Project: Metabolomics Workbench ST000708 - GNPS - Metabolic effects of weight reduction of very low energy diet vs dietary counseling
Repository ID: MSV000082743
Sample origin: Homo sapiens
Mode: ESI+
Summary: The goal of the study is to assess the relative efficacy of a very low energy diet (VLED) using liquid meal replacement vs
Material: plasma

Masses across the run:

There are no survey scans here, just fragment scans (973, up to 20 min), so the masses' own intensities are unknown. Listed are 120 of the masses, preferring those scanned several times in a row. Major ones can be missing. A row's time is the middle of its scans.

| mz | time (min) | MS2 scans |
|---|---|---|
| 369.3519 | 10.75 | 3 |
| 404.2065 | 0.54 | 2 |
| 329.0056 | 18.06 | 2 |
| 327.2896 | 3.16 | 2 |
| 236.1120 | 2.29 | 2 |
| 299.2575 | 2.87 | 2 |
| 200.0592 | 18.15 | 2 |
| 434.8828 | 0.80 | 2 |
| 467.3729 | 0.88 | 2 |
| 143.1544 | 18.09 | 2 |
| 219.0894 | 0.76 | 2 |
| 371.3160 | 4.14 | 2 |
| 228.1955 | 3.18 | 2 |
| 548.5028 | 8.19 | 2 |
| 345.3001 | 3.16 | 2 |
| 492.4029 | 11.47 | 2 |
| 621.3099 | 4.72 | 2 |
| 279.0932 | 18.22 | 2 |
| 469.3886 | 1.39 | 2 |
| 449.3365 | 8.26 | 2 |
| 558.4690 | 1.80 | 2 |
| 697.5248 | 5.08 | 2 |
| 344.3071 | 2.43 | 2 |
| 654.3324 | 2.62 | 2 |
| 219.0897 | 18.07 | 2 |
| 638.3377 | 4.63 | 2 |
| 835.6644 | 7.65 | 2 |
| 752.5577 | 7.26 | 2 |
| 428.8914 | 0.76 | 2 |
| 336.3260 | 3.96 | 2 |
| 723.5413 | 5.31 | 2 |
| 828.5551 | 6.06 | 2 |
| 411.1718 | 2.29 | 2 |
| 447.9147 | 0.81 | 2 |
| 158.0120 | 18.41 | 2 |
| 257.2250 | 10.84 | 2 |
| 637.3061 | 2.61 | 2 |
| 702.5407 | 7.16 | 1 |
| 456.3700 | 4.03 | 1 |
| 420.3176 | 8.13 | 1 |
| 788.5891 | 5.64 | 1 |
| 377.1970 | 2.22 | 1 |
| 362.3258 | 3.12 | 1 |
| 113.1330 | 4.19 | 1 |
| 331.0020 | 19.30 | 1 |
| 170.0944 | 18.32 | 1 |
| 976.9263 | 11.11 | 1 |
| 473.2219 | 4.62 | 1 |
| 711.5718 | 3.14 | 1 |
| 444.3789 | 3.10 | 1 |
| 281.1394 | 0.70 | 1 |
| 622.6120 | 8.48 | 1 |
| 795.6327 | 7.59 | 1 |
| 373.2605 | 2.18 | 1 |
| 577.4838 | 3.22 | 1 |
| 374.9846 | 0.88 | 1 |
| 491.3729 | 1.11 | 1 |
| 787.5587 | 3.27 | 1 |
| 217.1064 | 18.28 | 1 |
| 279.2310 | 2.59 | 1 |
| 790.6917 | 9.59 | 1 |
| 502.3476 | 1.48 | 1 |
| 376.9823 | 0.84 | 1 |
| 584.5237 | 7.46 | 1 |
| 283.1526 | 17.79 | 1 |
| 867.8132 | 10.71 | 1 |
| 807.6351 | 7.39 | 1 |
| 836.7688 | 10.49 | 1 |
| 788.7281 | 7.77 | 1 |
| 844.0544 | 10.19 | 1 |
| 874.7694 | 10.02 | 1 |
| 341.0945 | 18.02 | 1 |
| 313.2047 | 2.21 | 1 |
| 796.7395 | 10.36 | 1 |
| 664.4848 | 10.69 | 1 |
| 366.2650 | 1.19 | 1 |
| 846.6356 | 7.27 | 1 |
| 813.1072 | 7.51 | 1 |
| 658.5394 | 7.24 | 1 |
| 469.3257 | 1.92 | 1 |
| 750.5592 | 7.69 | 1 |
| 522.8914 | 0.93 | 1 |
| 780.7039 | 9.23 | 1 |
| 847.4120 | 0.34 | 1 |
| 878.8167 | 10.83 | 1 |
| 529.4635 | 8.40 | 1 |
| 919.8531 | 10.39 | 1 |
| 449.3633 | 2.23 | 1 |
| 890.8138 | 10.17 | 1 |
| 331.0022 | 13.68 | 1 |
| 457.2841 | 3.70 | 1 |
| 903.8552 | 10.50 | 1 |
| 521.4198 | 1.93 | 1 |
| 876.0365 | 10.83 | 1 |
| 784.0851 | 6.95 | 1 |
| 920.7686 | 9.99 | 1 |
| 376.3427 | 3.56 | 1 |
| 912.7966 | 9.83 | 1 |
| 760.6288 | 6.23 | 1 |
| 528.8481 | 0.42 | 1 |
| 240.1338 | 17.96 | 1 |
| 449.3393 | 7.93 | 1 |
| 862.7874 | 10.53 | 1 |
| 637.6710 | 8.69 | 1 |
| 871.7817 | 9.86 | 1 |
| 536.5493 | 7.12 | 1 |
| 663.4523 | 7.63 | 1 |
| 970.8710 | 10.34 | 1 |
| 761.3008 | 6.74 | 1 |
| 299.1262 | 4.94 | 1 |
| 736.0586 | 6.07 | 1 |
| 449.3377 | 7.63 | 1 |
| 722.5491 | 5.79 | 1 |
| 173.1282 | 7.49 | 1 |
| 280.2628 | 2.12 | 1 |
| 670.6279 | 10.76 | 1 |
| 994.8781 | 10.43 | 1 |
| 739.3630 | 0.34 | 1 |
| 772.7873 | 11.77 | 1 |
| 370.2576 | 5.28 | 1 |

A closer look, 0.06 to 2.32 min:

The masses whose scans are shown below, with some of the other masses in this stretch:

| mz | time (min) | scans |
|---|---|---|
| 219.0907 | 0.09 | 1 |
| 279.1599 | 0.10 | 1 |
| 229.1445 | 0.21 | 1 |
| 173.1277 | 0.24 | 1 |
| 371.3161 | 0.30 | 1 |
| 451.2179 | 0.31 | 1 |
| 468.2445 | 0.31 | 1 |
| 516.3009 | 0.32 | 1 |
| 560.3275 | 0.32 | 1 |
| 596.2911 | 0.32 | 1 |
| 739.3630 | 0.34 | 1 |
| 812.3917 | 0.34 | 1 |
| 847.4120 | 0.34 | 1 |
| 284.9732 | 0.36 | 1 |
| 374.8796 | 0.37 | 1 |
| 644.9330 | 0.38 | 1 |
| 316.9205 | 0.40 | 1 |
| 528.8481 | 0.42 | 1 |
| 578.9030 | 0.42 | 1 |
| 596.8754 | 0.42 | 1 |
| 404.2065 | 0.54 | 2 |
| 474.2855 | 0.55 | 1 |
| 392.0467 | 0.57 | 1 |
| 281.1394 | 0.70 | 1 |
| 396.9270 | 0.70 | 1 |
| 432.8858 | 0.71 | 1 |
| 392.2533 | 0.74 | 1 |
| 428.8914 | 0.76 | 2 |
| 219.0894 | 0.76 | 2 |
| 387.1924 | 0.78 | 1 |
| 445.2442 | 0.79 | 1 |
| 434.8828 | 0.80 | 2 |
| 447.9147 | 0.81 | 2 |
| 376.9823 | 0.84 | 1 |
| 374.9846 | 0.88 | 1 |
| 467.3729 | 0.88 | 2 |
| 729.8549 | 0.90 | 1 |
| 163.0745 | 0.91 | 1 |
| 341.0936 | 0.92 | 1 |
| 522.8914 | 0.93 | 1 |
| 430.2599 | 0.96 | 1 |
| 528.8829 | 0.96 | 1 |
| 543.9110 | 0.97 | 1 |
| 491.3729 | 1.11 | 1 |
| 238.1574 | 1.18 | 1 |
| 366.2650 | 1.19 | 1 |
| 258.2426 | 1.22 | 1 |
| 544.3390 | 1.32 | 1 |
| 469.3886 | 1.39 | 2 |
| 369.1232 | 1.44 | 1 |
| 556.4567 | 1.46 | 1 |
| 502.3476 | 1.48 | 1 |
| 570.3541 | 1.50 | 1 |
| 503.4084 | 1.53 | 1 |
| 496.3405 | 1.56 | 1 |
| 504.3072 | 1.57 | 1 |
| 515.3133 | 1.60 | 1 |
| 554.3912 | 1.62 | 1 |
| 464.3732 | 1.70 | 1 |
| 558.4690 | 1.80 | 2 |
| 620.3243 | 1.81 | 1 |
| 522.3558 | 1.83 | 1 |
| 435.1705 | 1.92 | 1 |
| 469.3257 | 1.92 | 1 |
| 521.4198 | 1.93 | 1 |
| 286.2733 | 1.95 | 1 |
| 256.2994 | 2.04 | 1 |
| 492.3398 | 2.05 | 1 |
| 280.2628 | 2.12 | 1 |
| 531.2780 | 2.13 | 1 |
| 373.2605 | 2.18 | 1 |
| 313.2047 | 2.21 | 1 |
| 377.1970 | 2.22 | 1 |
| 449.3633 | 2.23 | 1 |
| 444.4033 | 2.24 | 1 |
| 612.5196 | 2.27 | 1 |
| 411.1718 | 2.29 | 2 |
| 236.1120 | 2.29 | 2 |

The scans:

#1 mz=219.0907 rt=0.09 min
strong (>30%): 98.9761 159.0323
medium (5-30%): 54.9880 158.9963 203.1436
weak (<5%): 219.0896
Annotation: Likely metal adduct ion. Estimated probability 0.71.

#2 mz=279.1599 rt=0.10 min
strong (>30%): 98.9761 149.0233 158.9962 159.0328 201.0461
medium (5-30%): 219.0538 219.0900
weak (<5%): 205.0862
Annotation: Reads as calcium adduct ion (CaC10H27N2O4+). Estimated probability 0.73.

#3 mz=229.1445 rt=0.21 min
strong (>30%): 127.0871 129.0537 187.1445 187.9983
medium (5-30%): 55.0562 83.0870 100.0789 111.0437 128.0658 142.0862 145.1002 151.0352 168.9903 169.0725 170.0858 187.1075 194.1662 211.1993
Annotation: Best ion formula, uncertain: C12H21O4+. This spectrum alone may not be enough to confirm it.

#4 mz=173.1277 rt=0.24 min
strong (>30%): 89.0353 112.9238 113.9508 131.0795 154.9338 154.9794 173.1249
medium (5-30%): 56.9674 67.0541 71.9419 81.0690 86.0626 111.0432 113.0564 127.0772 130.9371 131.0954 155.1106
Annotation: Low-mass fragments fit 67.0541 C5H7+.

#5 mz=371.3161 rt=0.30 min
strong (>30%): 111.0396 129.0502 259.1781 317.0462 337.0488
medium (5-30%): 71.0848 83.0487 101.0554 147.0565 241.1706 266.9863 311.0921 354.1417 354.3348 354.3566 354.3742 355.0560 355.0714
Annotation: Best ion formula, uncertain: C22H43O4+. Much of the strong signal is not assigned to this ion.

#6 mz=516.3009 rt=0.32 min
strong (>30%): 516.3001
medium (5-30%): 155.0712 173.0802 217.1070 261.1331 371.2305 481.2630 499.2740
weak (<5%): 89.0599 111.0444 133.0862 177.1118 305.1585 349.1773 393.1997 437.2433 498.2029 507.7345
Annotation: Best ion formula, uncertain: C22H46NO12+. This spectrum alone may not be enough to confirm it. Estimated probability 0.59.
Assigned peaks:
516.3001: C22H46NO12+ (precursor)
499.2740: C22H43O12+ loss of NH3
481.2630: C22H41O11+ loss of H2O + NH3
261.1331: C12H21O6+
217.1070: C10H17O5+
177.1118: C8H17O4+
173.0802: C8H13O4+
155.0712: C8H11O3+
133.0862: C6H13O3+
111.0444: C6H7O2+
89.0599: C4H9O2+

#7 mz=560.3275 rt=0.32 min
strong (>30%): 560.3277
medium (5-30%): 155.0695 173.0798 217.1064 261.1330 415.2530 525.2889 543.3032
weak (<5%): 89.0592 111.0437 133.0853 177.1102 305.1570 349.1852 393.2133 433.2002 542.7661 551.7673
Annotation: Losses from the precursor: NH3 to 543.3032, H2O + NH3 to 525.2889. Low-mass fragments fit 89.0592 C4H9O2+.

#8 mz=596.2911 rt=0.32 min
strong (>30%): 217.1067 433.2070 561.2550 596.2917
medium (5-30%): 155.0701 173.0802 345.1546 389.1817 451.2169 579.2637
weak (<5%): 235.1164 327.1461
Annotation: Best ion formula, uncertain: C26H46NO14+. Estimated probability 0.54.
Assigned peaks:
596.2917: C26H46NO14+ (precursor)
579.2637: C26H43O14+ loss of NH3
561.2550: C26H41O13+ loss of H2O + NH3
451.2169: C20H35O11+
433.2070: C20H33O10+
389.1817: C18H29O9+
345.1546: C16H25O8+
235.1164: C10H19O6+
217.1067: C10H17O5+
173.0802: C8H13O4+
155.0701: C8H11O3+
Candidates for C26H42O14 [M+NH4]+, with the chance of each:
0.22 O=C(O)CCCCC(=O)OCCOCCOC(=O)CCCCC(=O)OCCOCCOC(=O)CCCCC(=O)O (in silico)
0.78 other

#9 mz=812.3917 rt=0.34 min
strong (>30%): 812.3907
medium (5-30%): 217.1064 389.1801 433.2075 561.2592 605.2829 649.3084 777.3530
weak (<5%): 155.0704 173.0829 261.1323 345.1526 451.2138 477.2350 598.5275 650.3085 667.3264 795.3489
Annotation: Ion C36H62NO19+, likely [M+NH4]+ of C36H58O19; structure open. Estimated probability 0.88.
Assigned peaks:
812.3907: C36H62NO19+ (precursor)
777.3530: C36H57O18+ loss of H2O + NH3
649.3084: C30H49O15+
605.2829: C28H45O14+
477.2350: C22H37O11+
433.2075: C20H33O10+
389.1801: C18H29O9+
345.1526: C16H25O8+
261.1323: C12H21O6+
217.1064: C10H17O5+
173.0829: C11H11NO+•
155.0704: C8H11O3+
Candidates for C36H58O19 [M+NH4]+, with the chance of each:
0.22 O=C(O)CCCCC(=O)OCCOCCOC(=O)CCCCC(=O)OCCOCCOC(=O)CCCCC(=O)OCCOCCOC(=O)CCCCC(=O)O (in silico)
0.78 other

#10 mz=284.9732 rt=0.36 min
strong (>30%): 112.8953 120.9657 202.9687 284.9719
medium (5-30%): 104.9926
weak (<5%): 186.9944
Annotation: Likely inorganic or metal-containing ion. Estimated probability 0.80.

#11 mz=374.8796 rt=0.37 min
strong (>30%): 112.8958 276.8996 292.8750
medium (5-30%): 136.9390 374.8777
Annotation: Likely inorganic or metal-containing ion. Estimated probability 0.80.

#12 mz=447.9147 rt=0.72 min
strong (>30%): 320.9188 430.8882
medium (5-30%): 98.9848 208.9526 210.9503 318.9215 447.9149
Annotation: Likely inorganic or metal-containing ion. Estimated probability 0.80.

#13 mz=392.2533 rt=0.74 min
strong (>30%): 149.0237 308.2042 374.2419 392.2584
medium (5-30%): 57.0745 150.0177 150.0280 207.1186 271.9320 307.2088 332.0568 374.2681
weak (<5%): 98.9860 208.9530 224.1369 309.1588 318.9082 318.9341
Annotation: Losses from the precursor: H2O to 374.2419.

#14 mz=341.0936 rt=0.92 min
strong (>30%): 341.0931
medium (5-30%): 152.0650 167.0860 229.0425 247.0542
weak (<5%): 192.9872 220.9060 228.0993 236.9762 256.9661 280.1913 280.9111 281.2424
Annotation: Ion C19H18O4P+, likely [M+H]+ of C19H17O4P; structure open.

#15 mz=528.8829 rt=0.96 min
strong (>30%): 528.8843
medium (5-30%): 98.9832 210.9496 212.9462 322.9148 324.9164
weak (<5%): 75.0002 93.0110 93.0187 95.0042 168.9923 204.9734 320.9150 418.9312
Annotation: Likely inorganic or metal-containing ion. Estimated probability 0.80.

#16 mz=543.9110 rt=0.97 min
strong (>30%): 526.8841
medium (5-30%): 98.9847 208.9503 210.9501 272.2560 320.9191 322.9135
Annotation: Likely inorganic or metal-containing ion. Estimated probability 0.80.

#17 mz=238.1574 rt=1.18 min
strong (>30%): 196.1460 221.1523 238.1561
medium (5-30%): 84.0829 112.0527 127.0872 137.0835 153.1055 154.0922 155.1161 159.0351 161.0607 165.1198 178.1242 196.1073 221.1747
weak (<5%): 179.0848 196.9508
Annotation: Losses from the precursor: C2H2O to 196.1460, C3H9N to 179.0848. Low-mass fragments fit 127.0872 C6H11N2O+.

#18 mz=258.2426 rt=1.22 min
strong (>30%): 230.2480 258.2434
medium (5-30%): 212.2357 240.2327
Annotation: Ion C15H32NO2+, likely [M+H]+ of C15H31NO2; structure open. Estimated probability 0.94.
Assigned peaks:
258.2434: C15H32NO2+ (precursor)
240.2327: C15H30NO+ loss of H2O
230.2480: C14H32NO+ loss of CO

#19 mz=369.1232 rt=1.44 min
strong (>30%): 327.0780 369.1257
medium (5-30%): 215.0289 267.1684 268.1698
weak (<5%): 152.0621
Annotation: [M+H]+ of C21H21O4P; best candidate, uncertain: 2-Isopropylphenyl diphenyl phosphate, CC(C)c1ccccc1OP(=O)(Oc1ccccc1)Oc1ccccc1. A better scan would help confirm this. Estimated probability 0.70.
Assigned peaks:
369.1257: C21H22O4P+ (precursor)
327.0780: C18H16O4P+ loss of C3H6
Candidates for C21H21O4P [M+H]+, with the chance of each:
0.70 2-Isopropylphenyl diphenyl phosphate, CC(C)c1ccccc1OP(=O)(Oc1ccccc1)Oc1ccccc1
0.30 other

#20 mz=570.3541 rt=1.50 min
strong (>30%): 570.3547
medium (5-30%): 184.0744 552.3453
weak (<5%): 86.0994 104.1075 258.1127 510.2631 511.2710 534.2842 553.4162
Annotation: Level 3: LPC 22:5 | C30H52NO7P | [M+H]+.
Assigned peaks:
570.3547: C30H53NO7P+ (precursor)
552.3453: C30H51NO6P+ loss of H2O
258.1127: C15H16NO3+
184.0744: C5H15NO4P+
104.1075: C5H14NO+

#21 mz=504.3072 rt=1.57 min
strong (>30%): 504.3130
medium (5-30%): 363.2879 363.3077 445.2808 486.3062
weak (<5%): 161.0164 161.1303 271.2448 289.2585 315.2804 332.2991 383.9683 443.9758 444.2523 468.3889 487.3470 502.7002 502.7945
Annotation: Level 3: LPE 20:3 | C25H46NO7P | [M+H]+.
Assigned peaks:
504.3130: C25H47NO7P+ (precursor)
444.2523: C22H39NO6P+ loss of C3H8O
363.2879: C23H39O3+

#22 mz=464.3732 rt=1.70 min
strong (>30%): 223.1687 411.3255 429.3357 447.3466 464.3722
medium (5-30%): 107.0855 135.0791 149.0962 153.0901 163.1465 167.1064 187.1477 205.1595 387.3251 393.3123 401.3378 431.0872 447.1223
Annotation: Best ion formula, uncertain: C28H50NO4+. Estimated probability 0.81.
Assigned peaks:
464.3722: C28H50NO4+ (precursor)
447.3466: C28H47O4+ loss of NH3
429.3357: C28H45O3+ loss of H2O + NH3
411.3255: C28H43O2+ loss of 2 H2O + NH3
387.3251: C26H43O2+ loss of C2H7NO2
223.1687: C14H23O2+
205.1595: C14H21O+
187.1477: C14H19+
167.1064: C10H15O2+
153.0901: C9H13O2+
149.0962: C10H13O+
107.0855: C8H11+

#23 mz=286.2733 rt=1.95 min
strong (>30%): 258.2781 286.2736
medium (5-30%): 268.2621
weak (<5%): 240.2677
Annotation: Ion C17H36NO2+, likely [M+H]+ of C17H35NO2; structure open. Estimated probability 0.94.
Assigned peaks:
286.2736: C17H36NO2+ (precursor)
268.2621: C17H34NO+ loss of H2O
258.2781: C16H36NO+ loss of CO
240.2677: C16H34N+ loss of CH2O2

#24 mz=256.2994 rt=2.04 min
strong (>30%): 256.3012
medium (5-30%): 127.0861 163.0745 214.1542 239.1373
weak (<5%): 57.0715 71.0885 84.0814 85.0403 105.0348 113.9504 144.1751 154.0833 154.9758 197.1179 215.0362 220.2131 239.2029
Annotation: Low-mass fragments fit 144.1751 C9H22N+.

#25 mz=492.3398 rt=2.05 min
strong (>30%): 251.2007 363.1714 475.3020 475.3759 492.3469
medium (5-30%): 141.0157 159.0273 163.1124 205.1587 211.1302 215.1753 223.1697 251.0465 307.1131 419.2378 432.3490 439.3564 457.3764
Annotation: Low-mass fragments fit 163.1124 C11H15O+.

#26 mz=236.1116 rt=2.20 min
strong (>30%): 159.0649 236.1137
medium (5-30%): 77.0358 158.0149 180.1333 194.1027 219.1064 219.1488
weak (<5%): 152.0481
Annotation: The ion is C9H18NO6+. Estimated probability 0.97.
Assigned peaks:
236.1137: C9H18NO6+ (precursor)
194.1027: C7H16NO5+ loss of C2H2O
159.0649: C7H11O4+ loss of C2H7NO2

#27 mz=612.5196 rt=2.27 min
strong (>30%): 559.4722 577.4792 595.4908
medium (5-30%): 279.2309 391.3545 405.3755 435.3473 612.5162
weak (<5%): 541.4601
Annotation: Ion C36H70NO6+, likely [M+NH4]+ of C36H66O6; structure open. Estimated probability 0.86.
Assigned peaks:
612.5162: C36H70NO6+ (precursor)
595.4908: C36H67O6+ loss of NH3
577.4792: C36H65O5+ loss of H2O + NH3
559.4722: C36H63O4+ loss of 2 H2O + NH3
541.4601: C36H61O3+
405.3755: C27H49O2+
279.2309: C18H31O2+

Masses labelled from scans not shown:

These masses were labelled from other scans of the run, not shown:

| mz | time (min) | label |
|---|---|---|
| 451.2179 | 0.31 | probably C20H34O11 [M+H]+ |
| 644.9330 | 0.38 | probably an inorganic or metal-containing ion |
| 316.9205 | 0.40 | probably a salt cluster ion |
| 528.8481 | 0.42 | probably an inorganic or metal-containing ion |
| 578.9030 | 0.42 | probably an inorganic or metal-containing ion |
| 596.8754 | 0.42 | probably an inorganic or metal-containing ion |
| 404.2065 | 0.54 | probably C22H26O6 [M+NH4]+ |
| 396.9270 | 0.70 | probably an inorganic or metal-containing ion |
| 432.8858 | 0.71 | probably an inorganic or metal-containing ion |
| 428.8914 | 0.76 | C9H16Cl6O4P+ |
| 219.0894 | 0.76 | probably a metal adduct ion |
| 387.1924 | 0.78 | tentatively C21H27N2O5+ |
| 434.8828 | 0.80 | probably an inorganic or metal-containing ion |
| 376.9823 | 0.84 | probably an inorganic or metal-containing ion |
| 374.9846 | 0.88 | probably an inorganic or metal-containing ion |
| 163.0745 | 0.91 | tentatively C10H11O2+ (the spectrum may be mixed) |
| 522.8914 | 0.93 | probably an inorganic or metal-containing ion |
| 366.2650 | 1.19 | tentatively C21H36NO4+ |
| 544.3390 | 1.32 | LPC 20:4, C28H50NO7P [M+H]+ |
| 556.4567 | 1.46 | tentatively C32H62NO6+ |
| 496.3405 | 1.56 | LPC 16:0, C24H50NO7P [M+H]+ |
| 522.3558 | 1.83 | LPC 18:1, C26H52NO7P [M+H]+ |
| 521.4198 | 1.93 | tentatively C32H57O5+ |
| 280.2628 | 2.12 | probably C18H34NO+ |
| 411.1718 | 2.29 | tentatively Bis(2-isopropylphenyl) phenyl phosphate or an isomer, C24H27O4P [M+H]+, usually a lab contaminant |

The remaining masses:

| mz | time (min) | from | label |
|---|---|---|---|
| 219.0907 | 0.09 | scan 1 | probably a metal adduct ion |
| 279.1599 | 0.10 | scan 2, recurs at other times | probably a calcium adduct ion (perhaps background, or a peak's tail) |
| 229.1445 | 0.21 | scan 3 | tentatively C12H21O4+ |
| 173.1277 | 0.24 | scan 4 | not assigned |
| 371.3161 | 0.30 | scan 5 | tentatively C22H43O4+ (the spectrum may be mixed) |
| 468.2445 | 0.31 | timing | probably [M+NH4]+ of the molecule that gives 451.2179 (C20H34O11) |
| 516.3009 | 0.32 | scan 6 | tentatively C22H46NO12+ |
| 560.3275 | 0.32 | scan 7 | not assigned |
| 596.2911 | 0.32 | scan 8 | tentatively C26H46NO14+ |
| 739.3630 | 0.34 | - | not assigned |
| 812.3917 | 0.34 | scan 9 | probably C36H58O19 [M+NH4]+ |
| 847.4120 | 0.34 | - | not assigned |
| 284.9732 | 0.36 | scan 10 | probably an inorganic or metal-containing ion |
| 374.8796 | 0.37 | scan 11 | probably an inorganic or metal-containing ion |
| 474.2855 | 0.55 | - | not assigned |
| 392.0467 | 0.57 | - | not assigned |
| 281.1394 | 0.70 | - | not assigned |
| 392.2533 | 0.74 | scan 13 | not assigned |
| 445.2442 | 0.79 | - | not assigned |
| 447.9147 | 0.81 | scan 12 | probably an inorganic or metal-containing ion |
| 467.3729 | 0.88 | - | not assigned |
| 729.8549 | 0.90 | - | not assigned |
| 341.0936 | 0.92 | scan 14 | probably C19H17O4P [M+H]+ |
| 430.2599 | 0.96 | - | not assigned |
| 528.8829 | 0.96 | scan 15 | probably an inorganic or metal-containing ion |
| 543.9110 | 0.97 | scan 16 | probably an inorganic or metal-containing ion |
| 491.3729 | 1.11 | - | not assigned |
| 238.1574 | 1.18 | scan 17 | not assigned |
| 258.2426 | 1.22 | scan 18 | probably C15H31NO2 [M+H]+ |
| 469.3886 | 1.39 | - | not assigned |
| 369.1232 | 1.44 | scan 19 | tentatively 2-Isopropylphenyl diphenyl phosphate, C21H21O4P [M+H]+, usually a lab contaminant |
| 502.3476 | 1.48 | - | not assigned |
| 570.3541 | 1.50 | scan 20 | LPC 22:5, C30H52NO7P [M+H]+ |
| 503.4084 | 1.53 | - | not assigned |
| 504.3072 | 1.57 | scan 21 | LPE 20:3, C25H46NO7P [M+H]+ |
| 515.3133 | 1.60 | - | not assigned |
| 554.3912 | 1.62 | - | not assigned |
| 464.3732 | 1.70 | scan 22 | tentatively C28H50NO4+ |
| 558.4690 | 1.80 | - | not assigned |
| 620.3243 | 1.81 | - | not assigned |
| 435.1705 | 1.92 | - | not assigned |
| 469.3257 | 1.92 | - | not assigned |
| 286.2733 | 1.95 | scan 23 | probably C17H35NO2 [M+H]+ |
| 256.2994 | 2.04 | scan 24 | not assigned |
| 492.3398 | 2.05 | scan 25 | not assigned |
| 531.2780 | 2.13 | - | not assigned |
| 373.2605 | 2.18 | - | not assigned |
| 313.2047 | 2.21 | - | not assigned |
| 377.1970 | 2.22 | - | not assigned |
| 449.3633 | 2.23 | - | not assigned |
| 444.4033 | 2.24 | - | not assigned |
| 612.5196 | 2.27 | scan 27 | probably C36H66O6 [M+NH4]+ |
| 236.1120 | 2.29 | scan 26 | C9H18NO6+ |

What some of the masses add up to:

- At 0.31 min, 2 masses probably come from one molecule, C20H34O11: 451.2179 [M+H]+ and 468.2445 [M+NH4]+.